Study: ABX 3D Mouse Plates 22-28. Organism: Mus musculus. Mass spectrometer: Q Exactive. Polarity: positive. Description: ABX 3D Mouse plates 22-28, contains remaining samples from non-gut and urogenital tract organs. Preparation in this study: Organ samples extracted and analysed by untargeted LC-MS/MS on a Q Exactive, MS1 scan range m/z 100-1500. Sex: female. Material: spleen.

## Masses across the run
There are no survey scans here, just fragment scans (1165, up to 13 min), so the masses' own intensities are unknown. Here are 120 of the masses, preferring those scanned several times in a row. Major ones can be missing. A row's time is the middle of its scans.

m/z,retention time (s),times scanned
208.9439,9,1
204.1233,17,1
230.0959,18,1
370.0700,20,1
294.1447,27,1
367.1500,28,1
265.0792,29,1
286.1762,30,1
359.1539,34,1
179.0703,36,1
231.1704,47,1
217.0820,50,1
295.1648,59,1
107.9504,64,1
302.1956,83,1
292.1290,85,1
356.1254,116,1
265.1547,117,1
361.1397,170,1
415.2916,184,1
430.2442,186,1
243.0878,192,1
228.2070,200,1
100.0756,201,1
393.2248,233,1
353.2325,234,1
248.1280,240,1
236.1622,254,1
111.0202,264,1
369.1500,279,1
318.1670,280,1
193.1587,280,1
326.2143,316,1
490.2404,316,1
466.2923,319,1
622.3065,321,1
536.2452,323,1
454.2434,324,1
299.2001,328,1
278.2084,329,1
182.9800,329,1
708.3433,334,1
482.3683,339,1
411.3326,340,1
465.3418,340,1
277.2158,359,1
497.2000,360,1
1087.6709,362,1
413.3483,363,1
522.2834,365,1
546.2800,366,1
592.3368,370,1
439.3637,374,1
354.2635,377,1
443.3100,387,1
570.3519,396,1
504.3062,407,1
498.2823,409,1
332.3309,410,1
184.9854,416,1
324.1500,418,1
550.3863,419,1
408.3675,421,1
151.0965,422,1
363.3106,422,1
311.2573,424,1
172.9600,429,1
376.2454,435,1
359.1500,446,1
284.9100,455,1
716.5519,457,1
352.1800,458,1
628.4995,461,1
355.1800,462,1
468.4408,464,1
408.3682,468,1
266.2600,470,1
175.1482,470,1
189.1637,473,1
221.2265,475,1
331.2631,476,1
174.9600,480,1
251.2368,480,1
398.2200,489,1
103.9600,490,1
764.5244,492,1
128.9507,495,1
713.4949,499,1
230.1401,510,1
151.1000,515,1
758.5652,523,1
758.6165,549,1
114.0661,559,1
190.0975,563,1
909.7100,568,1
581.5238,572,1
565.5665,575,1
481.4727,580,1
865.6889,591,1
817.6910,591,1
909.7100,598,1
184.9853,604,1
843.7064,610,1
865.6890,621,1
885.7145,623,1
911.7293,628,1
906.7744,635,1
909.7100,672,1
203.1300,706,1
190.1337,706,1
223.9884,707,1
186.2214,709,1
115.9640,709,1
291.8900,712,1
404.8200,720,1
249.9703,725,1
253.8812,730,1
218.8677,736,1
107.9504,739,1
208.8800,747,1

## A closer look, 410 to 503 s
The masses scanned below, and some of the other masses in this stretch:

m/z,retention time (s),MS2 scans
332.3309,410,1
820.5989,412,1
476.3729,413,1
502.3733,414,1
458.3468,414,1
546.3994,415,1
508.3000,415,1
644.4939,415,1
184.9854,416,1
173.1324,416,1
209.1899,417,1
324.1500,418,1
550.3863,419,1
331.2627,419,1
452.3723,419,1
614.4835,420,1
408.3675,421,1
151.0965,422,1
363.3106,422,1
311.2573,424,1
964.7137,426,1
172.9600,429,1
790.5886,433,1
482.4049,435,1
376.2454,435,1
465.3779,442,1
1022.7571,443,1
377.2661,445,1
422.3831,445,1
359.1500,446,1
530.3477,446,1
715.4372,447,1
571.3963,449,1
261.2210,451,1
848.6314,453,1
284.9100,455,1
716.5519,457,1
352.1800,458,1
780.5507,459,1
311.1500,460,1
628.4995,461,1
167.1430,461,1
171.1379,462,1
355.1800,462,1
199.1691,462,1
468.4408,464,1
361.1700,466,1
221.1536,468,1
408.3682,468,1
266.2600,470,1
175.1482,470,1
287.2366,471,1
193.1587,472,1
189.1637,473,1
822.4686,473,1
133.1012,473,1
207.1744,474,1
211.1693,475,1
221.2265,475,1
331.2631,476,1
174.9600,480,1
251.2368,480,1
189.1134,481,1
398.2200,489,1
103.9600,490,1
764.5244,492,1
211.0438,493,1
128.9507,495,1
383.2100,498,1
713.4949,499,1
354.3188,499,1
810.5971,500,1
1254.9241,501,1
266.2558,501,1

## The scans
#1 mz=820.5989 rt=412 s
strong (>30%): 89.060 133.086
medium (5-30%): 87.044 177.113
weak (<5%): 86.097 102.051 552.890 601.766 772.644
[M+NH4]+ of C40H82O15; a weak lead is CCCCCCCCCCCCOCCOCCOCCOCCOCCOCCOCCOCCOCCOCCOCCOCCOCCOCCO or something close to it. Estimated probability 0.53. Class: Organooxygen compounds.
Annotated peaks:
177.113 = C8H17O4+
133.086 = C6H13O3+
89.060 = C4H9O2+
87.044 = C4H7O2+

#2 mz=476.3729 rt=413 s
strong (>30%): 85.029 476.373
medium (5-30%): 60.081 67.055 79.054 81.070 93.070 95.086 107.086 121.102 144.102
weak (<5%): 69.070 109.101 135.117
The ion is C29H50NO4+. Estimated probability 1.00. Class: Fatty Acyls.
Annotated peaks:
476.373 = C29H50NO4+ (precursor)
144.102 = C7H14NO2+
121.102 = C9H13+
107.086 = C8H11+
95.086 = C7H11+
93.070 = C7H9+
85.029 = C4H5O2+
81.070 = C6H9+
79.054 = C6H7+
67.055 = C5H7+
60.081 = C3H10N+

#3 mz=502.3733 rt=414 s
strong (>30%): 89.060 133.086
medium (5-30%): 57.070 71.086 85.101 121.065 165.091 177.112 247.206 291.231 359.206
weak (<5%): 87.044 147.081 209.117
C27H52NO7+; most likely C27H48O7 as [M+NH4]+. No structure assigned. Estimated probability 0.97.
Annotated peaks:
359.206 = C18H31O7+ (C9H21N lost)
247.206 = C17H27O+
209.117 = C12H17O3+
165.091 = C10H13O2+
147.081 = C10H11O+
121.065 = C8H9O+
87.044 = C4H7O2+
85.101 = C6H13+
71.086 = C5H11+
57.070 = C4H9+
Possible structures for C27H48O7 [M+NH4]+ (probability):
0.21 CCCCCCC(C)(C)c1ccc(OCCOCCOCCOCCOCCOCCO)cc1
0.14 CCCCCCCCCc1ccc(OCCOCCOCCOCCOCCOCCO)cc1
0.65 not listed

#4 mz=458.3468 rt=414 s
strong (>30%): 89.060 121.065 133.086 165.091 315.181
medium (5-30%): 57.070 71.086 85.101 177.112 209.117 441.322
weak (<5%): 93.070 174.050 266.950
The ion is C25H48NO6+. Estimated probability 1.00. Class: Benzene and substituted derivatives.
Annotated peaks:
441.322 = C25H45O6+ (NH3 lost)
315.181 = C16H27O6+ (C9H21N lost)
209.117 = C12H17O3+
165.091 = C10H13O2+
121.065 = C8H9O+
85.101 = C6H13+
71.086 = C5H11+
57.070 = C4H9+

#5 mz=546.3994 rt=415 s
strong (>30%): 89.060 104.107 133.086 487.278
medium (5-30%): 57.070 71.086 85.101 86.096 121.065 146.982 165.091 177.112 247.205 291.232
Best ion formula, uncertain: C29H56NO8+. Estimated probability 0.76.
Annotated peaks:
291.232 = C19H31O2+
247.205 = C17H27O+
165.091 = C10H13O2+
121.065 = C8H9O+
85.101 = C6H13+
71.086 = C5H11+
57.070 = C4H9+

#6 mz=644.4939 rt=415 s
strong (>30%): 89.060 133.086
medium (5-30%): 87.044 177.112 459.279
C32H70NO11+; most likely C32H66O11 as [M+NH4]+. No structure assigned. Estimated probability 0.90. Class: Organooxygen compounds.
Annotated peaks:
459.279 = C20H43O11+ (C12H27N lost)
177.112 = C8H17O4+
133.086 = C6H13O3+
89.060 = C4H9O2+
87.044 = C4H7O2+
Possible structures for C32H66O11 [M+NH4]+ (probability):
0.37 CCCCCCCCCCCCOCCOCCOCCOCCOCCOCCOCCOCCOCCOCCO
0.06 CC(C)CC(C)CC(CC(C)C)OCCOCCOCCOCCOCCOCCOCCOCCOCCOCCO
0.04 CCCCCCCCCCC(C)OCCOCCOCCOCCOCCOCCOCCOCCOCCOCCO (in silico)
0.53 not listed

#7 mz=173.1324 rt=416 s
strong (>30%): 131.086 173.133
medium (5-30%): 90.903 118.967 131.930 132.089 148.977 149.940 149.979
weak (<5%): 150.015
The ion is C13H17+. Possibly formed in the source. Estimated probability 0.91.
Annotated peaks:
173.133 = C13H17+ (precursor)
131.086 = C10H11+ (C3H6 lost)

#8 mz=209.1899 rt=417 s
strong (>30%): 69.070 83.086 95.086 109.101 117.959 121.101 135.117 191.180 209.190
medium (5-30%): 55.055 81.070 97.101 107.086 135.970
The ion is C14H25O+. Estimated probability 1.00.
Annotated peaks:
209.190 = C14H25O+ (precursor)
191.180 = C14H23+ (H2O lost)
135.117 = C10H15+ (C4H10O lost)
121.101 = C9H13+ (C5H12O lost)
109.101 = C8H13+ (C6H12O lost)
107.086 = C8H11+ (C6H14O lost)
97.101 = C7H13+ (C7H12O lost)
95.086 = C7H11+ (C7H14O lost)
83.086 = C6H11+ (C8H14O lost)
81.070 = C6H9+ (C8H16O lost)
69.070 = C5H9+ (C9H16O lost)
55.055 = C4H7+ (C10H18O lost)

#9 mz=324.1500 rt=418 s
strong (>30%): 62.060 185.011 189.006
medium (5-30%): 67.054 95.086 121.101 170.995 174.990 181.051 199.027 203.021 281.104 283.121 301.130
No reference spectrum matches. No confident formula. By mass alone: 121.101 C9H13+, 95.086 C7H11+, 67.054 C5H7+, 62.060 C2H8NO+.

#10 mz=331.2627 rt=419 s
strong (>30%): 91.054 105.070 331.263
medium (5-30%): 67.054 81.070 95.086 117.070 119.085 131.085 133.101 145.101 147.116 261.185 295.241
The ion is C22H35O2+. Estimated probability 1.00.
Annotated peaks:
331.263 = C22H35O2+ (precursor)
295.241 = C22H31+ (2 H2O lost)
261.185 = C17H25O2+ (C5H10 lost)
145.101 = C11H13+ (C11H22O2 lost)
133.101 = C10H13+ (C12H22O2 lost)
131.085 = C10H11+
119.085 = C9H11+
117.070 = C9H9+
105.070 = C8H9+
95.086 = C7H11+
91.054 = C7H7+
81.070 = C6H9+
67.054 = C5H7+

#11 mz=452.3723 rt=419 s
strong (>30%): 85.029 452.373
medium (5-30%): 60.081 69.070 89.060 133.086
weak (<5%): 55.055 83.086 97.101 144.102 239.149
The ion is C27H50NO4+. Estimated probability 1.00. Class: Fatty Acyls.
Annotated peaks:
452.373 = C27H50NO4+ (precursor)
97.101 = C7H13+
85.029 = C4H5O2+
83.086 = C6H11+
69.070 = C5H9+
60.081 = C3H10N+

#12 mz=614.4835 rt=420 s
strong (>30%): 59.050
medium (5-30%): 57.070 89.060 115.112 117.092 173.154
C31H68NO10+; most likely C31H64O10 as [M+NH4]+. No structure assigned. Estimated probability 0.95. Class: Organooxygen compounds.
Annotated peaks:
173.154 = C10H21O2+
117.092 = C6H13O2+
115.112 = C7H15O+
89.060 = C4H9O2+
59.050 = C3H7O+
57.070 = C4H9+
Possible structures for C31H64O10 [M+NH4]+ (probability):
0.46 CCCCOCC(C)OCC(C)OCC(C)OCC(C)OCC(C)OCC(C)OCC(C)OCC(C)OCC(C)O
0.09 CCCCOC(C)COC(C)COC(C)COC(C)COC(C)COC(C)COC(C)COC(C)COC(C)CO
0.45 not listed

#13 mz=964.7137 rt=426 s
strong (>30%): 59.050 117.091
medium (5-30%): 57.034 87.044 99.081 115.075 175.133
[M+NH4]+ of C48H98O17, probably CC(O)COC(C)COC(C)COC(C)COC(C)COC(C)COC(C)COC(C)COC(C)COC(C)COC(C)COC(C)COC(C)COC(C)COC(C)COC(C)CO. Estimated probability 0.74. Class: Organooxygen compounds.
Annotated peaks:
175.133 = C9H19O3+
117.091 = C6H13O2+
115.075 = C6H11O2+
99.081 = C6H11O+
87.044 = C4H7O2+
59.050 = C3H7O+
57.034 = C3H5O+
Possible structures for C48H98O17 [M+NH4]+ (probability):
0.74 CC(O)COC(C)COC(C)COC(C)COC(C)COC(C)COC(C)COC(C)COC(C)COC(C)COC(C)COC(C)COC(C)COC(C)COC(C)COC(C)CO
0.26 not listed

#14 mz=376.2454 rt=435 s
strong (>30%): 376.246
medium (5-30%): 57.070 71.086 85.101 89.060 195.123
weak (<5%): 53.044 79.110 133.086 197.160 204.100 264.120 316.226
C20H35NNaO4+; most likely C20H35NO4 as [M+Na]+. No structure assigned. Estimated probability 0.71.
Annotated peaks:
376.246 = C20H35NNaO4+ (precursor)
316.226 = C18H31NNaO2+ (C2H4O2 lost)
264.120 = C12H19NNaO4+ (C8H16 lost)
204.100 = C10H15NNaO2+ (C10H20O2 lost)
85.101 = C6H13+
71.086 = C5H11+
57.070 = C4H9+

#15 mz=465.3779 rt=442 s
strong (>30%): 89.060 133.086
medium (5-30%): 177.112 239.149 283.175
C25H53O7+; most likely C25H52O7 as [M+H]+. No structure assigned. Estimated probability 0.99. Class: Organooxygen compounds.
Annotated peaks:
283.175 = C12H27O7+ (C13H26 lost)
239.149 = C10H23O6+
Possible structures for C25H52O7 [M+H]+ (probability):
0.18 CCCCCCCCCCCCCOCCOCCOCCOCCOCCOCCO
0.09 CCCCCCCCCCCC(C)OCCOCCOCCOCCOCCOCCO (in silico)
0.73 not listed

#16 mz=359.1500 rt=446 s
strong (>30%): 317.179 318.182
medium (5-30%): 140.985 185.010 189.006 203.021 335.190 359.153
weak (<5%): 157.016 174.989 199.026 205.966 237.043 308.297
Best ion formula, uncertain: C20H23O6+. Possibly formed in the source. Much of the strong signal is not assigned to this ion.

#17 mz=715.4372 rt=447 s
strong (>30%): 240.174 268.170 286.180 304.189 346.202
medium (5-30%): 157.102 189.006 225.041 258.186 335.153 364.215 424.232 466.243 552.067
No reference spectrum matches. Ranked ion formulas (unconfirmed): C36H63N2O12+ 0.18. By mass alone: 157.102 C12H13+.

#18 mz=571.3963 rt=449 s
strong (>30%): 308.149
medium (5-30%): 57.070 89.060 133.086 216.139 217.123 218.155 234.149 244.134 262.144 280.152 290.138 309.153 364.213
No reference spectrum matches. Ranked ion formulas (unconfirmed): C30H55N2O8+ 0.17. By mass alone: 133.086 C6H13O3+, 89.060 C4H9O2+, 57.070 C4H9+. Commonly read as 89.060 (polyethylene glycol unit), though other structures fit.

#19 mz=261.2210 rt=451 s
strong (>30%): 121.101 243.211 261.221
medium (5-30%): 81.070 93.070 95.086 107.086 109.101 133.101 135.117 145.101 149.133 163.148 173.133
A weak lead: FA 18:3, C18H30O2, [M+H-H2O]+. Estimated probability 0.54.
Annotated peaks:
261.221 = C18H29O+ (precursor)
243.211 = C18H27+ (H2O lost)
173.133 = C13H17+ (C5H12O lost)
163.148 = C12H19+ (C6H10O lost)
149.133 = C11H17+ (C7H12O lost)
145.101 = C11H13+ (C7H16O lost)
135.117 = C10H15+ (C8H14O lost)
133.101 = C10H13+ (C8H16O lost)
121.101 = C9H13+ (C9H16O lost)
109.101 = C8H13+ (C10H16O lost)
107.086 = C8H11+ (C10H18O lost)
95.086 = C7H11+ (C11H18O lost)
93.070 = C7H9+ (C11H20O lost)
81.070 = C6H9+ (C12H20O lost)

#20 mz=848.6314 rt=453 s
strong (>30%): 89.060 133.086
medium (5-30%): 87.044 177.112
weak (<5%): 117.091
C42H90NO15+; most likely C42H86O15 as [M+NH4]+. No structure assigned. Estimated probability 0.78. Class: Organooxygen compounds.
Annotated peaks:
177.112 = C8H17O4+
133.086 = C6H13O3+
117.091 = C6H13O2+
89.060 = C4H9O2+
87.044 = C4H7O2+
Possible structures for C42H86O15 [M+NH4]+ (probability):
0.47 CCCCCCCCCCCCCCOCCOCCOCCOCCOCCOCCOCCOCCOCCOCCOCCOCCOCCOCCO
0.53 not listed

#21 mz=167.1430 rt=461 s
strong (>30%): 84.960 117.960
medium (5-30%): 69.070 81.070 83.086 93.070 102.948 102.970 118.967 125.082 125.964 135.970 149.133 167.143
The ion is C11H19O+. Much of the strong signal is not assigned to this ion.

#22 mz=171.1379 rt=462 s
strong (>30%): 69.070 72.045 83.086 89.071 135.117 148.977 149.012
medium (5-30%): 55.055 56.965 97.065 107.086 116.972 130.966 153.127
C10H19O2+; most likely C10H18O2 as [M+H]+. No structure assigned.

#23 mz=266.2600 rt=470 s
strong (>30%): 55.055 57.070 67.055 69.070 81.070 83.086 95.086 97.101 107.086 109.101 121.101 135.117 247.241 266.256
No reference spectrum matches. No confident formula. By mass alone: 135.117 C10H15+, 121.101 C9H13+, 109.101 C8H13+, 107.086 C8H11+, 97.101 C7H13+, 95.086 C7H11+, 83.086 C6H11+, 81.070 C6H9+, 69.070 C5H9+, 67.055 C5H7+, 57.070 C4H9+, 55.055 C4H7+.

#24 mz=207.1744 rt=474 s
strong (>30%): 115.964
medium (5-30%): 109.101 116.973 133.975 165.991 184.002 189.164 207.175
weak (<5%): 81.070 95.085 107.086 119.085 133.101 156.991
C14H23O+; most likely C14H22O as [M+H]+. No structure assigned. Much of the strong signal is not assigned to this ion.

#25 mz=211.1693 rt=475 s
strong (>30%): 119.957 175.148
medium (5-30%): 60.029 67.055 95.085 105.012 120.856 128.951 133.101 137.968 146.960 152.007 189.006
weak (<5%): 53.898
The ion is C13H23O2+. Another ion of the same compound would help confirm this. Much of the strong signal is not assigned to this ion.

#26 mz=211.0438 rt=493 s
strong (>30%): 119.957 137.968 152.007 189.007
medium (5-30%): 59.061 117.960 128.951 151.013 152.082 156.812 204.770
Reads as inorganic or metal-containing ion. Estimated probability 0.80.

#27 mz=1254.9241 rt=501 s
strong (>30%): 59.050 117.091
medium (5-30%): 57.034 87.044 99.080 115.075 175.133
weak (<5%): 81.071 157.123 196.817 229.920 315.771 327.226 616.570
[M+NH4]+ of C63H128O22, probably CC(O)COC(C)COC(C)COC(C)COC(C)COC(C)COC(C)COC(C)COC(C)COC(C)COC(C)COC(C)COC(C)COC(C)COC(C)COC(C)COC(C)COC(C)COC(C)COC(C)COC(C)CO. Estimated probability 0.74.
Annotated peaks:
175.133 = C9H19O3+
117.091 = C6H13O2+
115.075 = C6H11O2+
99.080 = C6H11O+
87.044 = C4H7O2+
59.050 = C3H7O+
57.034 = C3H5O+
Possible structures for C63H128O22 [M+NH4]+ (probability):
0.74 CC(O)COC(C)COC(C)COC(C)COC(C)COC(C)COC(C)COC(C)COC(C)COC(C)COC(C)COC(C)COC(C)COC(C)COC(C)COC(C)COC(C)COC(C)COC(C)COC(C)COC(C)CO
0.26 not listed

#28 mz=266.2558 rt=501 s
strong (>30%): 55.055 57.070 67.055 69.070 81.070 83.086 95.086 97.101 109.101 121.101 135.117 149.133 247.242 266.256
A weak lead: FA 18:1, C18H34O2, [M+H-H2O]+. What was isolated is the M+1 isotope of that ion. Estimated probability 0.60.

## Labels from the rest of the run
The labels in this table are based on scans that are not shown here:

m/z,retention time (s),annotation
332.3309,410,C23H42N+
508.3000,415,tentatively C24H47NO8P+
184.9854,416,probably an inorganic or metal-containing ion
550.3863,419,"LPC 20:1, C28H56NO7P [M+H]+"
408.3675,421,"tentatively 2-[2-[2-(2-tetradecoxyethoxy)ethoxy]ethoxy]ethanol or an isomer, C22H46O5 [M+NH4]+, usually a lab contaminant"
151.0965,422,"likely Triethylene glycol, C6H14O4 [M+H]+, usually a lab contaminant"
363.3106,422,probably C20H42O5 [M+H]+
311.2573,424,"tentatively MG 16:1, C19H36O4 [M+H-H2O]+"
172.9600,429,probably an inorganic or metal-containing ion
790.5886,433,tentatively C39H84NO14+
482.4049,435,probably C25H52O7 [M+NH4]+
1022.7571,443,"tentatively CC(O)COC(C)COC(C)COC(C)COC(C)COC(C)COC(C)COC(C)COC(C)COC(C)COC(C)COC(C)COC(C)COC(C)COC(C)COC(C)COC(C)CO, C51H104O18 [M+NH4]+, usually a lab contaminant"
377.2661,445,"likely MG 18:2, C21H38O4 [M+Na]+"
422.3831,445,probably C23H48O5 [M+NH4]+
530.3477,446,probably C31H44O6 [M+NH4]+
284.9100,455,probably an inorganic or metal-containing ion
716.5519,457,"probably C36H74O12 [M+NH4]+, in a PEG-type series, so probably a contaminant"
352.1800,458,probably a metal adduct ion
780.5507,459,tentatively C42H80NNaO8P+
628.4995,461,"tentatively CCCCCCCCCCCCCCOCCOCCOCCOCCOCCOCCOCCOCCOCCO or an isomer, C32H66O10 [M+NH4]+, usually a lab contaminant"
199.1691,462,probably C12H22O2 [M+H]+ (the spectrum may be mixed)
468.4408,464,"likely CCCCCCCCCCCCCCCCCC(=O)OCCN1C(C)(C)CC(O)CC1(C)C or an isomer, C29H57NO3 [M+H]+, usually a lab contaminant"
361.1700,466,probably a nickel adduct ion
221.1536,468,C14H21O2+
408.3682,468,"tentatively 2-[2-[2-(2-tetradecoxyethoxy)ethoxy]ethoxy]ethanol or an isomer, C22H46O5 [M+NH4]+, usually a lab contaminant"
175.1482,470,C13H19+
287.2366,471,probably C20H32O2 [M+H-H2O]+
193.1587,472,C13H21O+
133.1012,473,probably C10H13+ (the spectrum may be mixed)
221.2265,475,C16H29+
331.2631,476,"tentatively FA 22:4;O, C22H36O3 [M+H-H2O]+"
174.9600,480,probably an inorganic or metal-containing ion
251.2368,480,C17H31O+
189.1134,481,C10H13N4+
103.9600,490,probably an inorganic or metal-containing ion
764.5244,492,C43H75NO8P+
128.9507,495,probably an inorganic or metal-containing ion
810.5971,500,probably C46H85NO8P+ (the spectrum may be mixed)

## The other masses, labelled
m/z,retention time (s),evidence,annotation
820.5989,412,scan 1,"tentatively CCCCCCCCCCCCOCCOCCOCCOCCOCCOCCOCCOCCOCCOCCOCCOCCOCCOCCO or an isomer, C40H82O15 [M+NH4]+, usually a lab contaminant"
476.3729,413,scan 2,C29H50NO4+
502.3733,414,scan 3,"probably C27H48O7 [M+NH4]+, in a PEG-type series, so probably a contaminant"
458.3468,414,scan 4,"C25H48NO6+, in a PEG-type series, so probably a contaminant"
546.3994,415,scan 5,"tentatively C29H56NO8+, in a PEG-type series, so probably a contaminant"
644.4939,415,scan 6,"probably C32H66O11 [M+NH4]+, in a PEG-type series, so probably a contaminant"
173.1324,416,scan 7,C13H17+
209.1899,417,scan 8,C14H25O+
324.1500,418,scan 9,not assigned
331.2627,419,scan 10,C22H35O2+
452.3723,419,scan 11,C27H50NO4+
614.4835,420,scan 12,probably C31H64O10 [M+NH4]+
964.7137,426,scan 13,"likely CC(O)COC(C)COC(C)COC(C)COC(C)COC(C)COC(C)COC(C)COC(C)COC(C)COC(C)COC(C)COC(C)COC(C)COC(C)COC(C)CO, C48H98O17 [M+NH4]+, usually a lab contaminant"
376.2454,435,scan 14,probably C20H35NO4 [M+Na]+
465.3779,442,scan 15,probably C25H52O7 [M+H]+
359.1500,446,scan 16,tentatively C20H23O6+ (the spectrum may be mixed)
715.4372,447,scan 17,not assigned
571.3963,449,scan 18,not assigned
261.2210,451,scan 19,"tentatively FA 18:3, C18H30O2 [M+H-H2O]+"
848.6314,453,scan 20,"probably C42H86O15 [M+NH4]+, in a PEG-type series, so probably a contaminant"
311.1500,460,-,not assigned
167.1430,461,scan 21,probably C11H19O+ (the spectrum may be mixed)
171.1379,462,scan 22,probably C10H18O2 [M+H]+
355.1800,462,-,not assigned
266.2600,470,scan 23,not assigned
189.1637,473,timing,probably [M+H-H2O]+ of the molecule that gives 207.1744 (C14H22O)
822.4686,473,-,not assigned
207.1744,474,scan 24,probably C14H22O [M+H]+ (the spectrum may be mixed)
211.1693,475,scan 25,probably C13H23O2+ (the spectrum may be mixed)
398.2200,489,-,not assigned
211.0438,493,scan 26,probably an inorganic or metal-containing ion
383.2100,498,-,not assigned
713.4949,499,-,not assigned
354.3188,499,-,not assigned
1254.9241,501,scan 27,"likely CC(O)COC(C)COC(C)COC(C)COC(C)COC(C)COC(C)COC(C)COC(C)COC(C)COC(C)COC(C)COC(C)COC(C)COC(C)COC(C)COC(C)COC(C)COC(C)COC(C)COC(C)CO, C63H128O22 [M+NH4]+, usually a lab contaminant"
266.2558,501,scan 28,perhaps an isotope peak of C18H33O+

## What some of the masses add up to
- At 474 s, 2 masses probably come from one molecule, C14H22O: 207.1744 [M+H]+ and 189.1637 [M+H-H2O]+.